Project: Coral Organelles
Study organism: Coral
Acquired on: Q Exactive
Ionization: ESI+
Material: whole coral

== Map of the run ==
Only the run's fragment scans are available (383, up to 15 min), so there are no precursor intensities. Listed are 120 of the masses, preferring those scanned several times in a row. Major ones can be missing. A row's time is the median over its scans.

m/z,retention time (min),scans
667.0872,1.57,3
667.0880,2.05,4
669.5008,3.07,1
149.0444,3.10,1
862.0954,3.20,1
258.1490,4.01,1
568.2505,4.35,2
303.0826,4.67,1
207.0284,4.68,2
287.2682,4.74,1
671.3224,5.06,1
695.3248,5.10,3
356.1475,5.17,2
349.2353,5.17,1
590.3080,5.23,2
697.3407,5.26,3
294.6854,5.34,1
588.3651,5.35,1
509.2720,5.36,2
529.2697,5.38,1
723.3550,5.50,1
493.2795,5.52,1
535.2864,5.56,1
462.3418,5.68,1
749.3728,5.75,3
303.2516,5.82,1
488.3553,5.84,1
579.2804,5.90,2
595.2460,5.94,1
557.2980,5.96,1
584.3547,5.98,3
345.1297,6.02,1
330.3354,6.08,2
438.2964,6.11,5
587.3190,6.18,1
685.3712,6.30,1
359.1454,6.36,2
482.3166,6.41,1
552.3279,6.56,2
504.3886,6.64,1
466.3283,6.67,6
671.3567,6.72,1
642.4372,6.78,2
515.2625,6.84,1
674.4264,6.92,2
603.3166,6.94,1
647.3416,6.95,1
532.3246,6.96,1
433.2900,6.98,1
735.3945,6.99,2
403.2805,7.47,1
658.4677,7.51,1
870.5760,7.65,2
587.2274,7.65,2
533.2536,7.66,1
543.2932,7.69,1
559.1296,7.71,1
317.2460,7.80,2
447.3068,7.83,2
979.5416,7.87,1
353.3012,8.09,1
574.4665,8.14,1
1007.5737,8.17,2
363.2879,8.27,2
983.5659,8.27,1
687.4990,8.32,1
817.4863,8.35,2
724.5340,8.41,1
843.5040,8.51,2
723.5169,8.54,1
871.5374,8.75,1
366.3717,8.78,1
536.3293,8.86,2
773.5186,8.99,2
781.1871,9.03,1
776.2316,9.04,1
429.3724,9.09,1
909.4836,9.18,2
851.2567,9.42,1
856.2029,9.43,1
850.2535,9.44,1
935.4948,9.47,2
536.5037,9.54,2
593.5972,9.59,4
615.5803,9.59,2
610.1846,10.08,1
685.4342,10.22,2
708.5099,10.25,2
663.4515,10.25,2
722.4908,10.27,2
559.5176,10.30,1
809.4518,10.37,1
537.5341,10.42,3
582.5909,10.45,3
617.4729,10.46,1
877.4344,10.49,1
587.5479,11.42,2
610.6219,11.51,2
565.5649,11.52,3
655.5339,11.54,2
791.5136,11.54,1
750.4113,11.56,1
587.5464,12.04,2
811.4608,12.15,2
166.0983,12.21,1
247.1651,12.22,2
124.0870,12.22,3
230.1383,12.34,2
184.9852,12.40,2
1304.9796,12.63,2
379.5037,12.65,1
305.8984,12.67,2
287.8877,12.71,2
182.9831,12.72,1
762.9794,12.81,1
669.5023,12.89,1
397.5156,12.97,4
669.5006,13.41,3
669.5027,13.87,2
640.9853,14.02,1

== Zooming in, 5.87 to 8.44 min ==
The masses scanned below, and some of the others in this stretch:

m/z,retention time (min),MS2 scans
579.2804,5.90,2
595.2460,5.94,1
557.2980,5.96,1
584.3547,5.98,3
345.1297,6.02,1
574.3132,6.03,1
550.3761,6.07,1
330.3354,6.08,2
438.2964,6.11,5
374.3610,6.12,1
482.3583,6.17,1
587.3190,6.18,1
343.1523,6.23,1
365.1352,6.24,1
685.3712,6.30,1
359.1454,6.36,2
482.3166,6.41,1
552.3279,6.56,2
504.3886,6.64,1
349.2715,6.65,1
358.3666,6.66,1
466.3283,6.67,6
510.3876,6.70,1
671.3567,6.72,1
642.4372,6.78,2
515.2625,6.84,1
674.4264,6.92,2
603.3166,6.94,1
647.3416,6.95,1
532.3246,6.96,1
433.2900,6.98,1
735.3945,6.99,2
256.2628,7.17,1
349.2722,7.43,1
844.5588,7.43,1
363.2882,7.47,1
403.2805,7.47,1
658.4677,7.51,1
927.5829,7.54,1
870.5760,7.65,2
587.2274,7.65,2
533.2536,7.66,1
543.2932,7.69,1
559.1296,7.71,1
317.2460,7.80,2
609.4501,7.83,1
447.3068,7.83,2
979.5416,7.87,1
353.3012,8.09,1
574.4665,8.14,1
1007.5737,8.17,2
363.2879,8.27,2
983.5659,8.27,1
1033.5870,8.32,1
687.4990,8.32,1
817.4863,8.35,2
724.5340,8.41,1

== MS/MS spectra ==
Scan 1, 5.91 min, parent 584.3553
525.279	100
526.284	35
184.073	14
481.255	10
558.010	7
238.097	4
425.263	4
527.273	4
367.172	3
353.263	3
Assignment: Tentative composition C32H51NNaO7+. Another ion of the same compound would help confirm this.

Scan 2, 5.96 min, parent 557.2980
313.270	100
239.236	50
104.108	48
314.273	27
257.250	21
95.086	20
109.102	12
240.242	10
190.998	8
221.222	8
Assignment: The ion is C25H49O11S+. This scan alone may not settle the call.

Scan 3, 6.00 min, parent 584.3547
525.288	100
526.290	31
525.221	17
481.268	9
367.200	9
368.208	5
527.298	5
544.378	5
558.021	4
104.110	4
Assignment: Tentative composition C32H51NNaO7+. Another ion of the same compound would help confirm this. Some main peaks are unassigned, so the spectrum may be mixed.

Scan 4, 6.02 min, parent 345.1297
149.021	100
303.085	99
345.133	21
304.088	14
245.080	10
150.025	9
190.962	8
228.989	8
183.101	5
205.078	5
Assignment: Tentative composition C17H22NaO6+. This spectrum alone may not be enough to confirm it.
Assigned peaks:
  149.021 C6H6NaO3+ loss of C11H16O3
  183.101 C10H15O3+ loss of C7H7NaO3
  245.080 C14H13O4+
  303.085 C14H16NaO6+ loss of C3H6
  345.133 C17H22NaO6+ (precursor)

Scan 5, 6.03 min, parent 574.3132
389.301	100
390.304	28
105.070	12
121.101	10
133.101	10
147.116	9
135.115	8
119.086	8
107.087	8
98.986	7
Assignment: Tentative composition C28H49NO9P+. This scan alone may not settle the call.

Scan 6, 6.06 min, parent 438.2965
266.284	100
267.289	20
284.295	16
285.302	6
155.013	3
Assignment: Formula candidates: C23H40N3O5+, score 0.10.

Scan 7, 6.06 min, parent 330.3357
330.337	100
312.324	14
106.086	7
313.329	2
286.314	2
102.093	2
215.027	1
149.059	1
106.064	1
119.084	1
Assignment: The ion is C20H44NO2+.

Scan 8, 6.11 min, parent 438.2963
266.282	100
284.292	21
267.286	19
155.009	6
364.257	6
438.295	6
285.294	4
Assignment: Tentative composition C21H45NO6P+. This scan alone may not settle the call.

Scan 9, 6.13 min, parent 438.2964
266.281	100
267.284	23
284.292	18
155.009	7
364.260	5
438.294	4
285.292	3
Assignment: Tentative composition C21H45NO6P+. This scan alone may not settle the call.

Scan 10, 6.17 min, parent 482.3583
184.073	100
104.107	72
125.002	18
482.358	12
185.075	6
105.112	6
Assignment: Probably LPC O-16:0, C24H52NO6P, as [M+H]+.
Assigned peaks:
  104.107 C5H14NO+
  184.073 C5H15NO4P+
  482.358 C24H53NO6P+ (precursor)

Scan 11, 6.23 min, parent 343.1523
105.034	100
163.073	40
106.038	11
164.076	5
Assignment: Formula candidates: C18H24NaO5+, score 0.13.

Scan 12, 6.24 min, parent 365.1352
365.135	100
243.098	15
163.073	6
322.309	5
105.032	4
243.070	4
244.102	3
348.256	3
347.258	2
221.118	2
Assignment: Tentative composition C20H22NaO5+. Another ion of the same compound would help confirm this.

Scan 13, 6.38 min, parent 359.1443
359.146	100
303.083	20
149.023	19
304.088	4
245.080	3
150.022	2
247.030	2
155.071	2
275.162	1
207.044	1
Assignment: Neutral losses: C4H8 to 303.083. By mass alone: 155.071 C8H11O3+.

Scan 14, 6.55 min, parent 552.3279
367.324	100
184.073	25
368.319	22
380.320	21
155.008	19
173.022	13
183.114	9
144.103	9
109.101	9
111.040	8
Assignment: The ion is C26H51NO9P+. This scan alone may not settle the call.

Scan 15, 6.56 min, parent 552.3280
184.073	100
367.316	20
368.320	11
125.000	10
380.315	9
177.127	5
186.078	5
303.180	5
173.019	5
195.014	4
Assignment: A weak lead: LPS 20:1, C26H50NO9P, [M+H]+.
Assigned peaks:
  125.000 C2H6O4P+
  177.127 C12H17O+
  184.073 C5H15NO4P+
  303.180 C15H27O6+
  380.315 C23H42NO3+ loss of C3H9O6P

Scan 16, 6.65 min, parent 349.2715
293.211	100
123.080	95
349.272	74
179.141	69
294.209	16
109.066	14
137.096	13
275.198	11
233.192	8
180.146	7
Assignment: By mass alone: 137.096 C9H13O+.

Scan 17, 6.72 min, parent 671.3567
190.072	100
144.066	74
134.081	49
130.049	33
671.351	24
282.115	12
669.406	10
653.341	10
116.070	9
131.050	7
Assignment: By mass alone: 144.066 C6H10NO3+, 134.081 C5H12NO3+, 130.049 C5H8NO3+.

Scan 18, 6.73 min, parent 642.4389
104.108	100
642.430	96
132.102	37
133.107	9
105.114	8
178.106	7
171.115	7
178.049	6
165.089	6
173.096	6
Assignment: By mass alone: 132.102 C6H14NO2+.

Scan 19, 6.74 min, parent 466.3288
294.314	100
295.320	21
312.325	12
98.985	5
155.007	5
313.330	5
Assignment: Tentative composition C23H49NO6P+. This scan alone may not settle the call.

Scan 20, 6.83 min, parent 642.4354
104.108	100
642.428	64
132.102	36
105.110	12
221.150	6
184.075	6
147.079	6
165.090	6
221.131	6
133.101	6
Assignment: By mass alone: 133.101 C10H13+, 132.102 C6H14NO2+.

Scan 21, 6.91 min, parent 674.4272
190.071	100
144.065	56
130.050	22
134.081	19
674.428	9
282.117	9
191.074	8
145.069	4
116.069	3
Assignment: By mass alone: 144.065 C6H10NO3+, 130.050 C5H8NO3+.

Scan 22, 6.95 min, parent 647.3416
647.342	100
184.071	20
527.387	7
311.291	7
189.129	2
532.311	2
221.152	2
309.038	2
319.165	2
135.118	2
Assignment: By mass alone: 135.118 C10H15+.

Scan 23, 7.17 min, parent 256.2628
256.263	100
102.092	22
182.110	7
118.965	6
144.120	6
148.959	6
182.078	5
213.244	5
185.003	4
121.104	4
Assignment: Tentative composition C16H34NO+. This scan alone may not settle the call.

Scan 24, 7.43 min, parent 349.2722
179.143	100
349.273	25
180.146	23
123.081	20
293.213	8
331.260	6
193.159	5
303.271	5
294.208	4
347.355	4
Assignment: Likely formula C22H36O3 ([M+H]+, ion C22H37O3+). This scan alone may not settle the call.
Assigned peaks:
  123.081 C8H11O+
  179.143 C12H19O+ loss of C10H18O2
  193.159 C13H21O+ loss of C9H16O2
  349.273 C22H37O3+ (precursor)

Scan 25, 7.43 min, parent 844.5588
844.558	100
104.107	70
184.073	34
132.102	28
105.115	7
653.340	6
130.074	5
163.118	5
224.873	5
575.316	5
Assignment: By mass alone: 132.102 C6H14NO2+, 104.107 C5H14NO+. Possible markers: 104.107 (choline).

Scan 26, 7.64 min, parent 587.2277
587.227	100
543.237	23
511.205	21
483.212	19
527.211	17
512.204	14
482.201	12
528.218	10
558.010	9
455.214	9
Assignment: Neutral losses: CO2 to 543.237.

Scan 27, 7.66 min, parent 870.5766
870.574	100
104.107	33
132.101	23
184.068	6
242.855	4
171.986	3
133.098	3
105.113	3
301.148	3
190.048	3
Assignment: By mass alone: 133.098 C5H13N2O2+, 104.107 C5H14NO+. Possible markers: 104.107 (choline).

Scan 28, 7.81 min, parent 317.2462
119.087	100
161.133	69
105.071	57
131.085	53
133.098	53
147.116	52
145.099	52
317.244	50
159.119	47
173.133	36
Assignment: Tentative composition C21H33O2+. This scan alone may not settle the call.

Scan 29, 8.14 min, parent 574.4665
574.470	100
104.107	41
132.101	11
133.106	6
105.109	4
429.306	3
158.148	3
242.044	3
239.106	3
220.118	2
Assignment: Likely formula C32H63NO7 ([M+H]+, ion C32H64NO7+). Class: Organonitrogen compounds.
Possible structures for C32H63NO7 [M+H]+ (probability):
  CCCCCCCCCCCCCCCCCCCCCC(=O)OCC(O)COC(OCC[N+](C)(C)C)C(=O)[O-] (53%)
  something else (47%)
Assigned peaks:
  104.107 C5H14NO+
  132.101 C6H14NO2+
  220.118 C9H18NO5+
  574.470 C32H64NO7+ (precursor)

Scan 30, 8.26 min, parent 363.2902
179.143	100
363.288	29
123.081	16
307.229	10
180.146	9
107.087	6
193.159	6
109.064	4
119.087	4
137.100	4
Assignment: Tentatively methyl 11-(3,4-dimethyl-5-pentylfuran-2-yl)undec-10-enoate, CCCCCc1oc(C=CCCCCCCCCC(=O)OC)c(C)c1C or a related isomer (C23H38O3, [M+H]+). This scan alone may not settle the call.
Assigned peaks:
  123.081 C8H11O+
  179.143 C12H19O+ loss of C11H20O2
  193.159 C13H21O+ loss of C10H18O2
  363.288 C23H39O3+ (precursor)

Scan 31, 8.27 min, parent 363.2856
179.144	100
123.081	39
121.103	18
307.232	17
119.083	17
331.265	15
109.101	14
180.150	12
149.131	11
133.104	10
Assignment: Formula candidates: C18H39N2O5+, score 0.13. By mass alone: 123.081 C8H11O+.

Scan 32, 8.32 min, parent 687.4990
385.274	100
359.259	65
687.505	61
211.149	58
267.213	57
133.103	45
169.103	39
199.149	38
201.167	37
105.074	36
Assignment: Not annotated.

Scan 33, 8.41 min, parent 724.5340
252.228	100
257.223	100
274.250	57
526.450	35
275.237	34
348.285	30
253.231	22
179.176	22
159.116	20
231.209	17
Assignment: Tentative composition C41H74NO9+. This scan alone may not settle the call.

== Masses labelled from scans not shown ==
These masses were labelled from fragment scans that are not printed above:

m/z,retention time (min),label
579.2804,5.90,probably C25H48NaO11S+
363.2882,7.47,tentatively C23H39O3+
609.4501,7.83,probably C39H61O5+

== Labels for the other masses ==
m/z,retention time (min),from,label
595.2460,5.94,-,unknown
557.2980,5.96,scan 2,probably C25H49O11S+
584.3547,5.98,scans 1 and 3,tentatively C32H51NNaO7+
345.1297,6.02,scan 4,tentatively C17H22NaO6+
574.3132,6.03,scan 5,tentatively C28H49NO9P+
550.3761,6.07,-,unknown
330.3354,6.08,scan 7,probably C20H44NO2+
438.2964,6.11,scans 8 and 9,tentatively C21H45NO6P+
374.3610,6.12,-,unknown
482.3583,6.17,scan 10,"likely LPC O-16:0, C24H52NO6P [M+H]+"
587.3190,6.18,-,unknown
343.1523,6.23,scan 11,unknown
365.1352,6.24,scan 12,tentatively C20H22NaO5+
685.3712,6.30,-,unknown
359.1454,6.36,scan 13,unknown
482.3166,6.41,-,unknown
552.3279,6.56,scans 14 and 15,"tentatively LPS 20:1, C26H50NO9P [M+H]+"
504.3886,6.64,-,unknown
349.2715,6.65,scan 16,unknown
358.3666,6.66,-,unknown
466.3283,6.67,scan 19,tentatively C23H49NO6P+
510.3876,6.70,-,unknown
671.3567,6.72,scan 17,unknown
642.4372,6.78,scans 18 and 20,unknown
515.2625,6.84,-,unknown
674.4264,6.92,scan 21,unknown
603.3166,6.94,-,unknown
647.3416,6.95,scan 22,unknown
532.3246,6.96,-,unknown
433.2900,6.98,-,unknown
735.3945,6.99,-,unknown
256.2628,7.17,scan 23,tentatively C16H34NO+
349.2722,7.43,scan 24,probably C22H36O3 [M+H]+
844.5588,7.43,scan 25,unknown
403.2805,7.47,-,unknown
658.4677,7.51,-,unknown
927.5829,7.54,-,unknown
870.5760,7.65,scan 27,unknown
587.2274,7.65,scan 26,unknown
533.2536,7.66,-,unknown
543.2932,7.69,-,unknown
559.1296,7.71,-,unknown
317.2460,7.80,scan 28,tentatively C21H33O2+
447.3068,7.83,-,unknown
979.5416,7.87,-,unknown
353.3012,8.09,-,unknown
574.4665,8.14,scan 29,probably C32H63NO7 [M+H]+
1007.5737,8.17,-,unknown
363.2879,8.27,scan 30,"tentatively methyl 11-(3,4-dimethyl-5-pentylfuran-2-yl)undec-10-enoate or an isomer, C23H38O3 [M+H]+"
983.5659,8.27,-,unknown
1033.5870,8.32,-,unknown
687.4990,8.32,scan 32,unknown
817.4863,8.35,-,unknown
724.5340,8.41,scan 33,tentatively C41H74NO9+